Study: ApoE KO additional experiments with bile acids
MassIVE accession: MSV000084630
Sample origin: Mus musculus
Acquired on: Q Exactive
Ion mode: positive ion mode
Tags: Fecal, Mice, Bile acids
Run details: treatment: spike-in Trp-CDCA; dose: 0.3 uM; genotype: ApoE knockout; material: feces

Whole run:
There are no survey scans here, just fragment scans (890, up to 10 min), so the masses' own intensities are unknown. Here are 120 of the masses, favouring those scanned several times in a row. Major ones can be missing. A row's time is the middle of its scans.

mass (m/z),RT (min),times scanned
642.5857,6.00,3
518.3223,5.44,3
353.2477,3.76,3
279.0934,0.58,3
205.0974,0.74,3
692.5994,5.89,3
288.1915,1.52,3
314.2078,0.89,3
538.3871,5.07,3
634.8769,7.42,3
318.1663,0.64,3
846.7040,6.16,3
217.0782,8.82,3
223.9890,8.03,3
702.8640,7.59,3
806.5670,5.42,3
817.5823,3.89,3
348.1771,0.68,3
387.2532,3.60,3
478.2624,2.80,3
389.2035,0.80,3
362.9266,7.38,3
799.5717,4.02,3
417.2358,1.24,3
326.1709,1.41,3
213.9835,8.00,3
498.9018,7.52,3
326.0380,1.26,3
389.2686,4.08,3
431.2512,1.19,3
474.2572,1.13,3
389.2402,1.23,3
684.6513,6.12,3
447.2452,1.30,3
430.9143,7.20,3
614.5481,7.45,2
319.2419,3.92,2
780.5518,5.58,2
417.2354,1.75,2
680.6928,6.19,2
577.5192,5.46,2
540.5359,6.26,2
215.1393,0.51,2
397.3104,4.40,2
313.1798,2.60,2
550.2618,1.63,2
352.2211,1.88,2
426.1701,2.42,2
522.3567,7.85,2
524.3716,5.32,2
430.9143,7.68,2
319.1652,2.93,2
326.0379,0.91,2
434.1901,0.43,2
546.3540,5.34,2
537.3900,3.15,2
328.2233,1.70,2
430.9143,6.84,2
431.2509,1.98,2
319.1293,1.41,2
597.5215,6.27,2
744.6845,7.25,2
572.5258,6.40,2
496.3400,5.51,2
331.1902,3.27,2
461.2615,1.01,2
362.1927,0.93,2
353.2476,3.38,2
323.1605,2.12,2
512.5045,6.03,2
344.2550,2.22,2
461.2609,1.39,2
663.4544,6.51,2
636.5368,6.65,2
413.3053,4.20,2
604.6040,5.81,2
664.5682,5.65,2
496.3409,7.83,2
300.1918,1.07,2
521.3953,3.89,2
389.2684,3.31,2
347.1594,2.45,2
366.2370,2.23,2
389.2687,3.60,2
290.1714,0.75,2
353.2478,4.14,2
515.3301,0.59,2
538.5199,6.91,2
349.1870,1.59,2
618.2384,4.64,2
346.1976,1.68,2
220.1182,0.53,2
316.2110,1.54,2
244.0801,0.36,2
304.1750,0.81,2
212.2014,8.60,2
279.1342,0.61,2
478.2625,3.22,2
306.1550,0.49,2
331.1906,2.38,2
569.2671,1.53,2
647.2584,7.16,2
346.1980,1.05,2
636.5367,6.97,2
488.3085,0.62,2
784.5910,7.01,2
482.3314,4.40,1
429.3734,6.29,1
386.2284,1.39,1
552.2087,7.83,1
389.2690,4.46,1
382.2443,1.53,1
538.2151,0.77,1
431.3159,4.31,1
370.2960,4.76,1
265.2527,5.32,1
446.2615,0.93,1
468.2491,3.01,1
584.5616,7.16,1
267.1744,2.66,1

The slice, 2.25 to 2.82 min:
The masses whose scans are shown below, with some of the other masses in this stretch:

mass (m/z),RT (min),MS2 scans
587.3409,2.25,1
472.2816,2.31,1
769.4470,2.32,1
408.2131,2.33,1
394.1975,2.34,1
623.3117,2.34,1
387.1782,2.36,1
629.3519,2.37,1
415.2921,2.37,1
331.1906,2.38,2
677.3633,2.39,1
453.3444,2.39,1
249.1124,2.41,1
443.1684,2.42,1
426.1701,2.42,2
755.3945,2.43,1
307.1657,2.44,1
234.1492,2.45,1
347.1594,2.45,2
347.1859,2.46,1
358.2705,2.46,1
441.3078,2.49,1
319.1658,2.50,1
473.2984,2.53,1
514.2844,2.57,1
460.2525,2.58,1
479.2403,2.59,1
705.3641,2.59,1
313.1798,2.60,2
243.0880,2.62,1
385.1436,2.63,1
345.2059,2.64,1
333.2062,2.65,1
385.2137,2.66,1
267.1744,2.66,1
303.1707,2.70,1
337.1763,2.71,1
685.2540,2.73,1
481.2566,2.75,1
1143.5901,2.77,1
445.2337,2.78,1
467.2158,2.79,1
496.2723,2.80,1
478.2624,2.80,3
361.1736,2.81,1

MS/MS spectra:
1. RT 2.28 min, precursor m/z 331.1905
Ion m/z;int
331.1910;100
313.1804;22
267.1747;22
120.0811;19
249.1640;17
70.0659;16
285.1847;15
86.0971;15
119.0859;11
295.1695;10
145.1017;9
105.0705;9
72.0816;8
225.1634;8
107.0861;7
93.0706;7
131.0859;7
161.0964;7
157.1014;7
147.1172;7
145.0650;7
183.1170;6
Losses from the precursor: H2O to 313.1804, 2 H2O to 295.1695, CH2O2 to 285.1847, CH2O2 + H2O to 267.1747. By mass alone: 157.1014 C12H13+, 147.1172 C11H15+, 145.1017 C11H13+, 131.0859 C10H11+, 120.0811 C8H10N+, 119.0859 C9H11+, 107.0861 C8H11+, 105.0705 C8H9+, 93.0706 C7H9+, 86.0971 C5H12N+. Possible markers: 120.0811 (phenylalanine immonium), 86.0971 (leucine or isoleucine immonium).

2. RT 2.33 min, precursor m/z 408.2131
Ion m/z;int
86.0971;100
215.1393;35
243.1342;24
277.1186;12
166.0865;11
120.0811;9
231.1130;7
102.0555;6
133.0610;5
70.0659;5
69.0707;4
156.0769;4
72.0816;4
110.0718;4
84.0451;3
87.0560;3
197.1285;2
[M+H]+ of C20H29N3O6; a weak lead is Ile-Glu-Phe, CCC(C)C(N)C(=O)NC(CCC(=O)O)C(=O)NC(Cc1ccccc1)C(=O)O or something close to it. Confidence 0.53.
Peaks:
69.0707 C5H9+
70.0659 C4H8N+
72.0816 C4H10N+
86.0971 C5H12N+
102.0555 C4H8NO2+
120.0811 C8H10N+
133.0610 C4H9N2O3+
156.0769 C6H10N3O2+
166.0865 C9H12NO2+
215.1393 C10H19N2O3+
231.1130 C13H15N2O2+
243.1342 C11H19N2O4+
277.1186 C14H17N2O4+
Chance of each structure for C20H29N3O6 [M+H]+:
0.34 Ile-Glu-Phe, CCC(C)C(N)C(=O)NC(CCC(=O)O)C(=O)NC(Cc1ccccc1)C(=O)O
0.09 Leu-Glu-Phe, CC(C)CC(N)C(=O)NC(CCC(=O)O)C(=O)NC(Cc1ccccc1)C(=O)O
0.04 Glu-Ile-Phe, CCC(C)C(NC(=O)C(N)CCC(=O)O)C(=O)NC(Cc1ccccc1)C(=O)O
0.53 none of these

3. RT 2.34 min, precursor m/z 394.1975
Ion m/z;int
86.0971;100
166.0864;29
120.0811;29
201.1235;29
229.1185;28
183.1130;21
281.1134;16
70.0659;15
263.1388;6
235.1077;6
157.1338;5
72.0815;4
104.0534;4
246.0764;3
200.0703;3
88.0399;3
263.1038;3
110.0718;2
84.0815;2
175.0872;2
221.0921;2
Likely formula C19H27N3O6 ([M+H]+, ion C19H28N3O6+). Confidence 1.00.
Peaks:
70.0659 C4H8N+
72.0815 C4H10N+
86.0971 C5H12N+
120.0811 C8H10N+
157.1338 C8H17N2O+
166.0864 C9H12NO2+
183.1130 C9H15N2O2+
201.1235 C9H17N2O3+
229.1185 C10H17N2O4+
235.1077 C12H15N2O3+
263.1388 C14H19N2O3+
281.1134 C13H17N2O5+

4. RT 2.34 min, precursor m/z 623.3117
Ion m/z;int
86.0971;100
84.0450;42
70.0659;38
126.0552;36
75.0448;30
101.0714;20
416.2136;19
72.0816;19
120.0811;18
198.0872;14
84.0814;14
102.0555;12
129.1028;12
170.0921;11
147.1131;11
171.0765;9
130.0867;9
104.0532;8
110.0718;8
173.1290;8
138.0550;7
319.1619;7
By mass alone: 173.1290 C8H17N2O2+, 171.0765 C7H11N2O3+, 170.0921 C7H12N3O2+, 147.1131 C6H15N2O2+, 138.0550 C7H8NO2+, 130.0867 C6H12NO2+, 129.1028 C6H13N2O+, 126.0552 C6H8NO2+, 120.0811 C8H10N+, 102.0555 C4H8NO2+, 101.0714 C4H9N2O+, 86.0971 C5H12N+, 84.0814 C5H10N+, 84.0450 C4H6NO+, 75.0448 C3H7O2+, 70.0659 C4H8N+. Possible markers: 120.0811 (phenylalanine immonium), 86.0971 (leucine or isoleucine immonium), 84.0450 (glutamate or glutamine fragment).

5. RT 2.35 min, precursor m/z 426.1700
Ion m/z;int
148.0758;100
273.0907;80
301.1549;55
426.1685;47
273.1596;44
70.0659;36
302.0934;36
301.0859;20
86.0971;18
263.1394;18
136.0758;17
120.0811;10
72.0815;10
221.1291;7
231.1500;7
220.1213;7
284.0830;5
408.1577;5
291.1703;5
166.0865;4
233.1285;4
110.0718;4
Candidate ion formulas, none certain: C19H28N3O6S+ 0.53. The first would be C19H27N3O6S as [M+H]+. Under C19H28N3O6S+: assigned product ions: 301.1549 C17H21N2O3+, 301.0859 C12H17N2O5S+, 291.1703 C16H23N2O3+, 273.1596 C16H21N2O2+, 273.0907 C11H17N2O4S+, 263.1394 C14H19N2O3+, 233.1285 C13H17N2O2+, 231.1500 C14H19N2O+, 221.1291 C12H17N2O2+, 166.0865 C9H12NO2+, 148.0758 C9H10NO+, 136.0758 C8H10NO+, 120.0811 C8H10N+, 86.0971 C5H12N+, 72.0815 C4H10N+, 70.0659 C4H8N+.

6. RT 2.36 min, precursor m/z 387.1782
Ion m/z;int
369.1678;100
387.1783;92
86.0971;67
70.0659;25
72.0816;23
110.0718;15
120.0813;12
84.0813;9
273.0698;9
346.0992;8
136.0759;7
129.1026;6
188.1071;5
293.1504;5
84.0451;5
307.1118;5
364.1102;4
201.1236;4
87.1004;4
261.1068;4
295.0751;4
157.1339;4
Losses from the precursor: H2O to 369.1678. By mass alone: 136.0759 C8H10NO+, 129.1026 C6H13N2O+, 120.0813 C8H10N+, 110.0718 C5H8N3+, 86.0971 C5H12N+, 84.0813 C5H10N+. Possible markers: 86.0971 (leucine or isoleucine immonium). Candidate ion formulas, none certain: C18H23N6O4+ 0.44.

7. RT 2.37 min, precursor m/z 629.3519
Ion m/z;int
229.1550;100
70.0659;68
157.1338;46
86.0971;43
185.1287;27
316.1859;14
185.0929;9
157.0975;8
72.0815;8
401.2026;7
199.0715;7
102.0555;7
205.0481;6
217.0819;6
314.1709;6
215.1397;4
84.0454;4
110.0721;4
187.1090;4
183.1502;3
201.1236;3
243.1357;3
By mass alone: 157.1338 C8H17N2O+, 157.0975 C7H13N2O2+, 102.0555 C4H8NO2+, 86.0971 C5H12N+, 72.0815 C4H10N+, 70.0659 C4H8N+. Possible markers: 86.0971 (leucine or isoleucine immonium), 70.0659 (proline immonium).

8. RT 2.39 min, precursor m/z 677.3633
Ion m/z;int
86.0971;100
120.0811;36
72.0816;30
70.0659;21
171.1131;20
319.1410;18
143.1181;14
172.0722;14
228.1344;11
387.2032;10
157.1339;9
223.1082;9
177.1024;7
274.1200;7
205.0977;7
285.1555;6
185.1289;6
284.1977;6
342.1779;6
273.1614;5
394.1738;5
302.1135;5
By mass alone: 172.0722 C6H10N3O3+, 171.1131 C8H15N2O2+, 157.1339 C8H17N2O+, 143.1181 C7H15N2O+, 120.0811 C8H10N+, 86.0971 C5H12N+, 72.0816 C4H10N+, 70.0659 C4H8N+. Possible markers: 120.0811 (phenylalanine immonium), 86.0971 (leucine or isoleucine immonium), 70.0659 (proline immonium).

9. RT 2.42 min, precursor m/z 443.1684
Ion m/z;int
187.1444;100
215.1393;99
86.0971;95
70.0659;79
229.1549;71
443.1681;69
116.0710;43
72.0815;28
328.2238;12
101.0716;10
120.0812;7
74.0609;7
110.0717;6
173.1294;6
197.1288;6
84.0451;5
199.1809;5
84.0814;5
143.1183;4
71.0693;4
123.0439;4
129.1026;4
By mass alone: 120.0812 C8H10N+, 116.0710 C5H10NO2+, 110.0717 C5H8N3+, 101.0716 C4H9N2O+, 86.0971 C5H12N+, 84.0451 C4H6NO+, 72.0815 C4H10N+, 70.0659 C4H8N+. Possible markers: 86.0971 (leucine or isoleucine immonium), 70.0659 (proline immonium).

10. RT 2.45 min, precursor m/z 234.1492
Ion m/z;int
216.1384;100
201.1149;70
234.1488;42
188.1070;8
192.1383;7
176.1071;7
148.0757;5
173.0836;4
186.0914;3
Composition C14H20NO2+; not identified further. A better scan would help confirm this. Confidence 0.98.
Peaks:
148.0757 C9H10NO+
176.1071 C11H14NO+
188.1070 C12H14NO+
192.1383 C12H18NO+
201.1149 C13H15NO+•
216.1384 C14H18NO+
234.1488 C14H20NO2+ precursor

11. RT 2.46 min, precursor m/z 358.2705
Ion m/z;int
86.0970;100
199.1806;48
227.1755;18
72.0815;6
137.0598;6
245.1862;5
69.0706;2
Likely formula C18H35N3O4 ([M+H]+, ion C18H36N3O4+). Confidence 0.99.
Peaks:
72.0815 C4H10N+
86.0970 C5H12N+
137.0598 C8H9O2+
199.1806 C11H23N2O+
227.1755 C12H23N2O2+
245.1862 C12H25N2O3+
Chance of each structure for C18H35N3O4 [M+H]+:
0.15 Leu-leu-leu, CC(C)CC(N)C(=O)NC(CC(C)C)C(=O)NC(CC(C)C)C(=O)O
0.04 Ile-Ile-Ile, CCC(C)C(N)C(=O)NC(C(=O)NC(C(=O)O)C(C)CC)C(C)CC
0.81 none of these

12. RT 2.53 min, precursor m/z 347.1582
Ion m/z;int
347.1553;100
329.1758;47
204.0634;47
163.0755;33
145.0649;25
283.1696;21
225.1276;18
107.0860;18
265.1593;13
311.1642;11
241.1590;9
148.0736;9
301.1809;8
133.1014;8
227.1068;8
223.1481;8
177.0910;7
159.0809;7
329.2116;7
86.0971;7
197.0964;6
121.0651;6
By mass alone: 133.1014 C10H13+, 121.0651 C8H9O+, 107.0860 C8H11+, 86.0971 C5H12N+.

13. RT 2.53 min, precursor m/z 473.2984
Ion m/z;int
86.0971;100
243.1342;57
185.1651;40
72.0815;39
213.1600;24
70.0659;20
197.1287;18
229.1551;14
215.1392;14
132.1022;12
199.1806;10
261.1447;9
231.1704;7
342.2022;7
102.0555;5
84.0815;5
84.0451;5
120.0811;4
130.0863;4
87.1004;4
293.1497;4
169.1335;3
Likely formula C22H40N4O7 ([M+H]+, ion C22H41N4O7+). Confidence 0.71.
Peaks:
70.0659 C4H8N+
72.0815 C4H10N+
84.0451 C4H6NO+
84.0815 C5H10N+
86.0971 C5H12N+
102.0555 C4H8NO2+
120.0811 C8H10N+
130.0863 C6H12NO2+
132.1022 C6H14NO2+
185.1651 C10H21N2O+
197.1287 C10H17N2O2+
199.1806 C11H23N2O+
213.1600 C11H21N2O2+
215.1392 C10H19N2O3+
229.1551 C11H21N2O3+
231.1704 C11H23N2O3+
243.1342 C11H19N2O4+
261.1447 C11H21N2O5+
342.2022 C16H28N3O5+

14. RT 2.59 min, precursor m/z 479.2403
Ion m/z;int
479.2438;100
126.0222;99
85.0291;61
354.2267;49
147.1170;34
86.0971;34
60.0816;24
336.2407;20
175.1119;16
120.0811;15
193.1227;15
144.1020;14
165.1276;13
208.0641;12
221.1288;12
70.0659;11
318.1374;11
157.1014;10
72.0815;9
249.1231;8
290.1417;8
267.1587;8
By mass alone: 165.1276 C11H17O+, 157.1014 C12H13+, 147.1170 C11H15+, 144.1020 C7H14NO2+, 120.0811 C8H10N+, 86.0971 C5H12N+, 85.0291 C4H5O2+, 72.0815 C4H10N+, 70.0659 C4H8N+. Possible markers: 120.0811 (phenylalanine immonium), 86.0971 (leucine or isoleucine immonium), 85.0291 (the acylcarnitine marker).

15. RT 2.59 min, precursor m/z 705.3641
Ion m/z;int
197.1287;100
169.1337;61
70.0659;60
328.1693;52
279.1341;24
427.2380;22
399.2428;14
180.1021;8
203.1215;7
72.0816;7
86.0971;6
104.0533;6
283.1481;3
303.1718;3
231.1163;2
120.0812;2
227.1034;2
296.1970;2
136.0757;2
Likely formula C34H52N6O8S ([M+H]+, ion C34H53N6O8S+). Confidence 0.83.
Peaks:
70.0659 C4H8N+
72.0816 C4H10N+
86.0971 C5H12N+
104.0533 C4H10NS+
169.1337 C9H17N2O+
180.1021 C10H14NO2+
197.1287 C10H17N2O2+
203.1215 C9H19N2OS+
279.1341 C14H19N2O4+
Chance of each structure for C34H52N6O8S [M+H]+:
0.11 CSCCC(NC(=O)C(NC(=O)C1CCCN1)C(C)C)C(=O)NC(C(=O)N1CCCC1C(=O)NC(Cc1ccc(O)cc1)C(=O)O)C(C)C (in silico)
0.89 none of these

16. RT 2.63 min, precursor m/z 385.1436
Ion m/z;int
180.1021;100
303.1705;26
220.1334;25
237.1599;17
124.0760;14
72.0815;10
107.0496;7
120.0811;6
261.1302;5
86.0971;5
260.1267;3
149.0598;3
Candidate ion formulas, none certain: C17H25N2O6S+ 0.58. The first would be C17H24N2O6S as [M+H]+. Under C17H25N2O6S+: assigned ions: 303.1705 C17H23N2O3+, 261.1302 C16H21OS+, 237.1599 C13H21N2O2+, 220.1334 C13H18NO2+, 180.1021 C10H14NO2+, 124.0760 C7H10NO+, 120.0811 C8H10N+, 107.0496 C7H7O+, 86.0971 C5H12N+, 72.0815 C4H10N+.

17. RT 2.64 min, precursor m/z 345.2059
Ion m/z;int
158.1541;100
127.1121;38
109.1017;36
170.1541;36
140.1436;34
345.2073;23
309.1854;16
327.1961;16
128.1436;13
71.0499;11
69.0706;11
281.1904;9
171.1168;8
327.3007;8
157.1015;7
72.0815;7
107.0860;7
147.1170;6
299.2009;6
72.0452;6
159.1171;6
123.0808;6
Tentative composition C21H29O4+.

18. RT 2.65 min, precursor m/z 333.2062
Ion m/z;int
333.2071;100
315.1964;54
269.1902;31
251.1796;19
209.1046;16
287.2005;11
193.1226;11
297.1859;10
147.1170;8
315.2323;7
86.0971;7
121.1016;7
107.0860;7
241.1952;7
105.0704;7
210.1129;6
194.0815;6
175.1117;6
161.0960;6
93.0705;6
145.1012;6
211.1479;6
Losses from the precursor: H2O to 315.1964, 2 H2O to 297.1859, CH2O2 to 287.2005, CH2O2 + H2O to 269.1902. By mass alone: 147.1170 C11H15+, 145.1012 C11H13+, 121.1016 C9H13+, 107.0860 C8H11+, 105.0704 C8H9+, 93.0705 C7H9+, 86.0971 C5H12N+.

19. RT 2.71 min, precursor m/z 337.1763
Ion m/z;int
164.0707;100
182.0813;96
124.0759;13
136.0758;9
Likely formula C17H24N2O5 ([M+H]+, ion C17H25N2O5+). A better scan would help confirm this. Confidence 0.75.
Peaks:
124.0759 C7H10NO+
136.0758 C8H10NO+
164.0707 C9H10NO2+
182.0813 C9H12NO3+

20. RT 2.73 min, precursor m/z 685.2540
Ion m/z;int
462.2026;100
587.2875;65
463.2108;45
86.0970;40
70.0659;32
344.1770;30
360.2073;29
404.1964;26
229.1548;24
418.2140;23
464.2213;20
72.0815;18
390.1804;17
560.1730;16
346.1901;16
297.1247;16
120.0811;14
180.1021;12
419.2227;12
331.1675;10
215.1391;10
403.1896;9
Tentative composition C33H41N4O10S+. Confidence 0.69.
Peaks:
70.0659 C4H8N+
72.0815 C4H10N+
86.0970 C5H12N+
120.0811 C8H10N+
180.1021 C10H14NO2+
215.1391 C10H19N2O3+
229.1548 C11H21N2O3+
331.1675 C21H21N3O+•
344.1770 C22H22N3O+
346.1901 C19H26N2O4+•
360.2073 C23H26N3O+
418.2140 C25H28N3O3+
587.2875 C33H39N4O6+

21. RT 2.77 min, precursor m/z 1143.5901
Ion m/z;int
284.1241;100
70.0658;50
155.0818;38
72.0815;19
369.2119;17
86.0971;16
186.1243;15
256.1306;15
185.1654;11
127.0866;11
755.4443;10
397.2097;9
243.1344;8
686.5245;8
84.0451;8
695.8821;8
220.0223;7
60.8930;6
By mass alone: 155.0818 C7H11N2O2+, 127.0866 C6H11N2O+, 86.0971 C5H12N+, 84.0451 C4H6NO+, 72.0815 C4H10N+, 70.0658 C4H8N+. Possible markers: 86.0971 (leucine or isoleucine immonium), 70.0658 (proline immonium).

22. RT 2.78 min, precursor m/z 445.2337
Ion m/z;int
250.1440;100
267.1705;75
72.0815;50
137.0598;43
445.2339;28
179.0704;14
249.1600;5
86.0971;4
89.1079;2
[M+H]+ of C24H32N2O6; best candidate, uncertain: JBIR-94, COc1cc(CCC(=O)NCCCCNC(=O)CCc2ccc(O)c(OC)c2)ccc1O. Confidence 0.70. Class: Phenols.
Peaks:
72.0815 C4H10N+
137.0598 C8H9O2+
179.0704 C10H11O3+
249.1600 C14H21N2O2+
250.1440 C14H20NO3+
267.1705 C14H23N2O3+
445.2339 C24H33N2O6+ precursor
Chance of each structure for C24H32N2O6 [M+H]+:
0.70 JBIR-94, COc1cc(CCC(=O)NCCCCNC(=O)CCc2ccc(O)c(OC)c2)ccc1O
0.30 none of these

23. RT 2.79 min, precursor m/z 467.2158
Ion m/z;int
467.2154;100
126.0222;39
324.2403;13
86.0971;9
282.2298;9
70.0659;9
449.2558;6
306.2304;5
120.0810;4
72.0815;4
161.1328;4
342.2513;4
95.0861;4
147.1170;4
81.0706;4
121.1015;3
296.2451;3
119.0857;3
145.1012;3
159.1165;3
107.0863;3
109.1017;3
Appears at about the same time as scan 22, and the two masses fit one molecule, C24H32N2O6, as [M+H]+ there and [M+Na]+ here. [M+Na]+ of C24H32N2O6; best candidate, uncertain: JBIR-94, COc1cc(CCC(=O)NCCCCNC(=O)CCc2ccc(O)c(OC)c2)ccc1O. This ion alone may not settle the call. Confidence 0.64.
Peaks:
70.0659 C4H8N+
72.0815 C4H10N+
81.0706 C6H9+
86.0971 C5H12N+
95.0861 C7H11+
107.0863 C8H11+
109.1017 C8H13+
119.0857 C9H11+
120.0810 C8H10N+
121.1015 C9H13+
145.1012 C11H13+
147.1170 C11H15+
159.1165 C12H15+
161.1328 C12H17+
306.2304 C18H30N2O2+•
467.2154 C24H32N2NaO6+ precursor

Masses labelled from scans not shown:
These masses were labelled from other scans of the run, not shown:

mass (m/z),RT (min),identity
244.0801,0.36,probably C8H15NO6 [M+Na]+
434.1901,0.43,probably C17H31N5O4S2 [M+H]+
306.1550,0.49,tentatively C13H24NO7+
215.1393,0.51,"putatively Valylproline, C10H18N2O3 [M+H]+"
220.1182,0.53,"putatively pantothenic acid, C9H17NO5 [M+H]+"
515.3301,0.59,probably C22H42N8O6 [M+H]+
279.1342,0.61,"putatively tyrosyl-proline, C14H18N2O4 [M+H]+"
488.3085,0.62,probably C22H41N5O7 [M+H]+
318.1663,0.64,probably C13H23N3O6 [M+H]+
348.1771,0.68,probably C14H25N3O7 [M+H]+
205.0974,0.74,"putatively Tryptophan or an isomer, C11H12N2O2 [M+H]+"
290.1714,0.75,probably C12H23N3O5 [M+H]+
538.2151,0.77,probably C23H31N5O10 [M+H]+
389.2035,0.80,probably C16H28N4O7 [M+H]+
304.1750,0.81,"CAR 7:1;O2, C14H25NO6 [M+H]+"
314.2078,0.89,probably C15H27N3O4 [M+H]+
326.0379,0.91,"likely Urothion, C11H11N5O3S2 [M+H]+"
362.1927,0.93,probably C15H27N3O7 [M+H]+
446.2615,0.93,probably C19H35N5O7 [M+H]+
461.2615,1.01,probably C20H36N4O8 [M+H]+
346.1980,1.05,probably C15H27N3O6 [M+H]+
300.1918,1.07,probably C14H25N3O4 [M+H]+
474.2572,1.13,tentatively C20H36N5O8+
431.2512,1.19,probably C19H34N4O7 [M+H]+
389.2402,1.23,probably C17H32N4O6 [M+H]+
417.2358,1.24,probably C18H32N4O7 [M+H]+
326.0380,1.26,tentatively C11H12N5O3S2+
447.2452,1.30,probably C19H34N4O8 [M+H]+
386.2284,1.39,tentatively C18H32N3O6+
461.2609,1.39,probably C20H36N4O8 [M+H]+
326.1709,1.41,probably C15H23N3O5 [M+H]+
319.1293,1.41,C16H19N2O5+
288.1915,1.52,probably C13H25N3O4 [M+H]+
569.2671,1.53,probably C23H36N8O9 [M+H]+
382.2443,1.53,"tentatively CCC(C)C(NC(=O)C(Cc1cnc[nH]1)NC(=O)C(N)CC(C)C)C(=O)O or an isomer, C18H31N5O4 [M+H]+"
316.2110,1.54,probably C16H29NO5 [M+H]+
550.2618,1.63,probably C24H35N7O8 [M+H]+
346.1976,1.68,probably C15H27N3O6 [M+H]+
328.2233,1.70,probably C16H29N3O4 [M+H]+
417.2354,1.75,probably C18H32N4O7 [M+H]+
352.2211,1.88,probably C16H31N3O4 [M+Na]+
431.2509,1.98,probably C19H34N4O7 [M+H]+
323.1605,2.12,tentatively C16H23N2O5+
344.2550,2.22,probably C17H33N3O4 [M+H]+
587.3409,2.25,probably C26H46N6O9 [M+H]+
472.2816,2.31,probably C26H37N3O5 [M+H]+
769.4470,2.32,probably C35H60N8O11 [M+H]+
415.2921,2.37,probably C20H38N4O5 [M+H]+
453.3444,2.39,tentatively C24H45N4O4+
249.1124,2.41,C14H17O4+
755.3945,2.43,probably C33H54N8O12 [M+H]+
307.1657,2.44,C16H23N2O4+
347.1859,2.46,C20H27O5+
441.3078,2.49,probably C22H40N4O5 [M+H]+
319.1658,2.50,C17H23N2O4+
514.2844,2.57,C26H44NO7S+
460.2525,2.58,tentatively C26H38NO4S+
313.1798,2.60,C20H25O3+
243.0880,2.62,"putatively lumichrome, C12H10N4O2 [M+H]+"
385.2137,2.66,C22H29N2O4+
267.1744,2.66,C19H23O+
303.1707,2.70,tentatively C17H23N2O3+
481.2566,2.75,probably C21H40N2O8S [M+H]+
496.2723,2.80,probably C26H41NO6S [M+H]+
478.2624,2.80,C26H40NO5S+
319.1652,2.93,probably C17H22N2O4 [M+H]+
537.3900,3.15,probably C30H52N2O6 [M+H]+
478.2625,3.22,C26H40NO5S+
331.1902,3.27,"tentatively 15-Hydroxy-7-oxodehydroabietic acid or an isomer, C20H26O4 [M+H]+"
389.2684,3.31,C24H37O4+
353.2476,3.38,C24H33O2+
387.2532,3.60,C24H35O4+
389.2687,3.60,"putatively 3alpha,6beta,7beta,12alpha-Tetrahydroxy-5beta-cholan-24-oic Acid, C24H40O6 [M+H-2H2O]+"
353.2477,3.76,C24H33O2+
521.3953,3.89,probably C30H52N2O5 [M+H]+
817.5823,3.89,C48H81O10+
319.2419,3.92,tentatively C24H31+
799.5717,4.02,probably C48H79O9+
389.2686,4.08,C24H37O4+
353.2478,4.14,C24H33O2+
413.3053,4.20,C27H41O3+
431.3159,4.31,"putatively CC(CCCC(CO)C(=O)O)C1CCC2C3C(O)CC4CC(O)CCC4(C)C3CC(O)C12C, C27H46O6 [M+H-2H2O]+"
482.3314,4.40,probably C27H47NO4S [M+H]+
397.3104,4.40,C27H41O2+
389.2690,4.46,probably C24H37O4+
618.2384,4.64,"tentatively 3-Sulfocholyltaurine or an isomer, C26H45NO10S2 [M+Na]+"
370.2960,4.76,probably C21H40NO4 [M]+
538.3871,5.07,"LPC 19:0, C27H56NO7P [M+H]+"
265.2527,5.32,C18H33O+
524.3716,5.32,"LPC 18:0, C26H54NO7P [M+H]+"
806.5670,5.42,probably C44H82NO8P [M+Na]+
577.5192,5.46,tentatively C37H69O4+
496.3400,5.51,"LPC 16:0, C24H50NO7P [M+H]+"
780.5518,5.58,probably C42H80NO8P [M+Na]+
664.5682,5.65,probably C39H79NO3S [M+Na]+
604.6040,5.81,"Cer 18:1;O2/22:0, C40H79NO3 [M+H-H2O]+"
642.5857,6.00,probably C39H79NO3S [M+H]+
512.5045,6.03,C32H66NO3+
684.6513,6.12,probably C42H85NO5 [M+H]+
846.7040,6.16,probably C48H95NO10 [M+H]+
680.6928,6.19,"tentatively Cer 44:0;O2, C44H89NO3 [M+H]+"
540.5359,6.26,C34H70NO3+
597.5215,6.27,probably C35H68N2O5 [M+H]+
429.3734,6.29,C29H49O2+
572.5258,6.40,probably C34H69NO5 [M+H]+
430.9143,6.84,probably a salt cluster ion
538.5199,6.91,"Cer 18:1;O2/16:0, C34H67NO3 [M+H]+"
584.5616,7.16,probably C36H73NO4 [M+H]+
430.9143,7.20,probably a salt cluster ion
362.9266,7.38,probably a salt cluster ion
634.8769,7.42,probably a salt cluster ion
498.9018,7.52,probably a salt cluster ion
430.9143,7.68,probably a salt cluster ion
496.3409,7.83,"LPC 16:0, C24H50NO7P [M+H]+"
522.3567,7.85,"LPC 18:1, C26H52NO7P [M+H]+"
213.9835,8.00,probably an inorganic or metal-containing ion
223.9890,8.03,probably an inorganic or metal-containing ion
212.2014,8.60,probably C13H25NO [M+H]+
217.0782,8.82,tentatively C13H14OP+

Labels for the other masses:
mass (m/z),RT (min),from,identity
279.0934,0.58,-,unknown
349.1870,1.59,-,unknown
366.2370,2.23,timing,probably [M+Na]+ of the molecule that gives 344.2550 (C17H33N3O4)
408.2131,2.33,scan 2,"tentatively Ile-Glu-Phe or an isomer, C20H29N3O6 [M+H]+"
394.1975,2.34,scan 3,probably C19H27N3O6 [M+H]+
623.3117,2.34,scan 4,unknown
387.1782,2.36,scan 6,unknown
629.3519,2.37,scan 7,unknown
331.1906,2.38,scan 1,unknown
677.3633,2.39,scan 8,unknown
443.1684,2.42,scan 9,unknown
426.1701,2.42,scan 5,unknown
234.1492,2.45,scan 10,probably C14H20NO2+
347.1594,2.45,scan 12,unknown
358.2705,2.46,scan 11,probably C18H35N3O4 [M+H]+
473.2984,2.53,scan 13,probably C22H40N4O7 [M+H]+
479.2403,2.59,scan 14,unknown
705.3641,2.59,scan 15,probably C34H52N6O8S [M+H]+
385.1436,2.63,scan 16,unknown
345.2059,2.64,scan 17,tentatively C21H29O4+
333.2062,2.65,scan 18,unknown
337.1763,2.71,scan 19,probably C17H24N2O5 [M+H]+
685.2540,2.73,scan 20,tentatively C33H41N4O10S+
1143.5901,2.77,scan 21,unknown
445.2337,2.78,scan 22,"tentatively JBIR-94, C24H32N2O6 [M+H]+"
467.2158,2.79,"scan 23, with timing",probably [M+Na]+ of the molecule that gives 445.2337 (tentatively JBIR-94)
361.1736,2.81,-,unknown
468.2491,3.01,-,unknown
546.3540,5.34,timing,probably [M+Na]+ of the molecule that gives 524.3716 (LPC 18:0)
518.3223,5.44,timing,probably [M+Na]+ of the molecule that gives 496.3400 (LPC 16:0)
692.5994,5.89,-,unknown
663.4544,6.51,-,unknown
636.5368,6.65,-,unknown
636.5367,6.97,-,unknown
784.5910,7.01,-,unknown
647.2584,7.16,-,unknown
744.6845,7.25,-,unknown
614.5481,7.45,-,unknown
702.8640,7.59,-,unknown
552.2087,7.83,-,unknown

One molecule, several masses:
- At 2.22 min, 2 masses probably come from one molecule, C17H33N3O4: 344.2550 [M+H]+ and 366.2370 [M+Na]+.
- At 2.78 min, 2 masses probably come from one molecule, tentatively JBIR-94 (C24H32N2O6): 445.2337 [M+H]+ and 467.2158 [M+Na]+.
- At 5.32 min, 2 masses probably come from one molecule, LPC 18:0 (C26H54NO7P): 524.3716 [M+H]+ and 546.3540 [M+Na]+.
- At 5.51 min, 2 masses probably come from one molecule, LPC 16:0 (C24H50NO7P): 496.3400 [M+H]+ and 518.3223 [M+Na]+.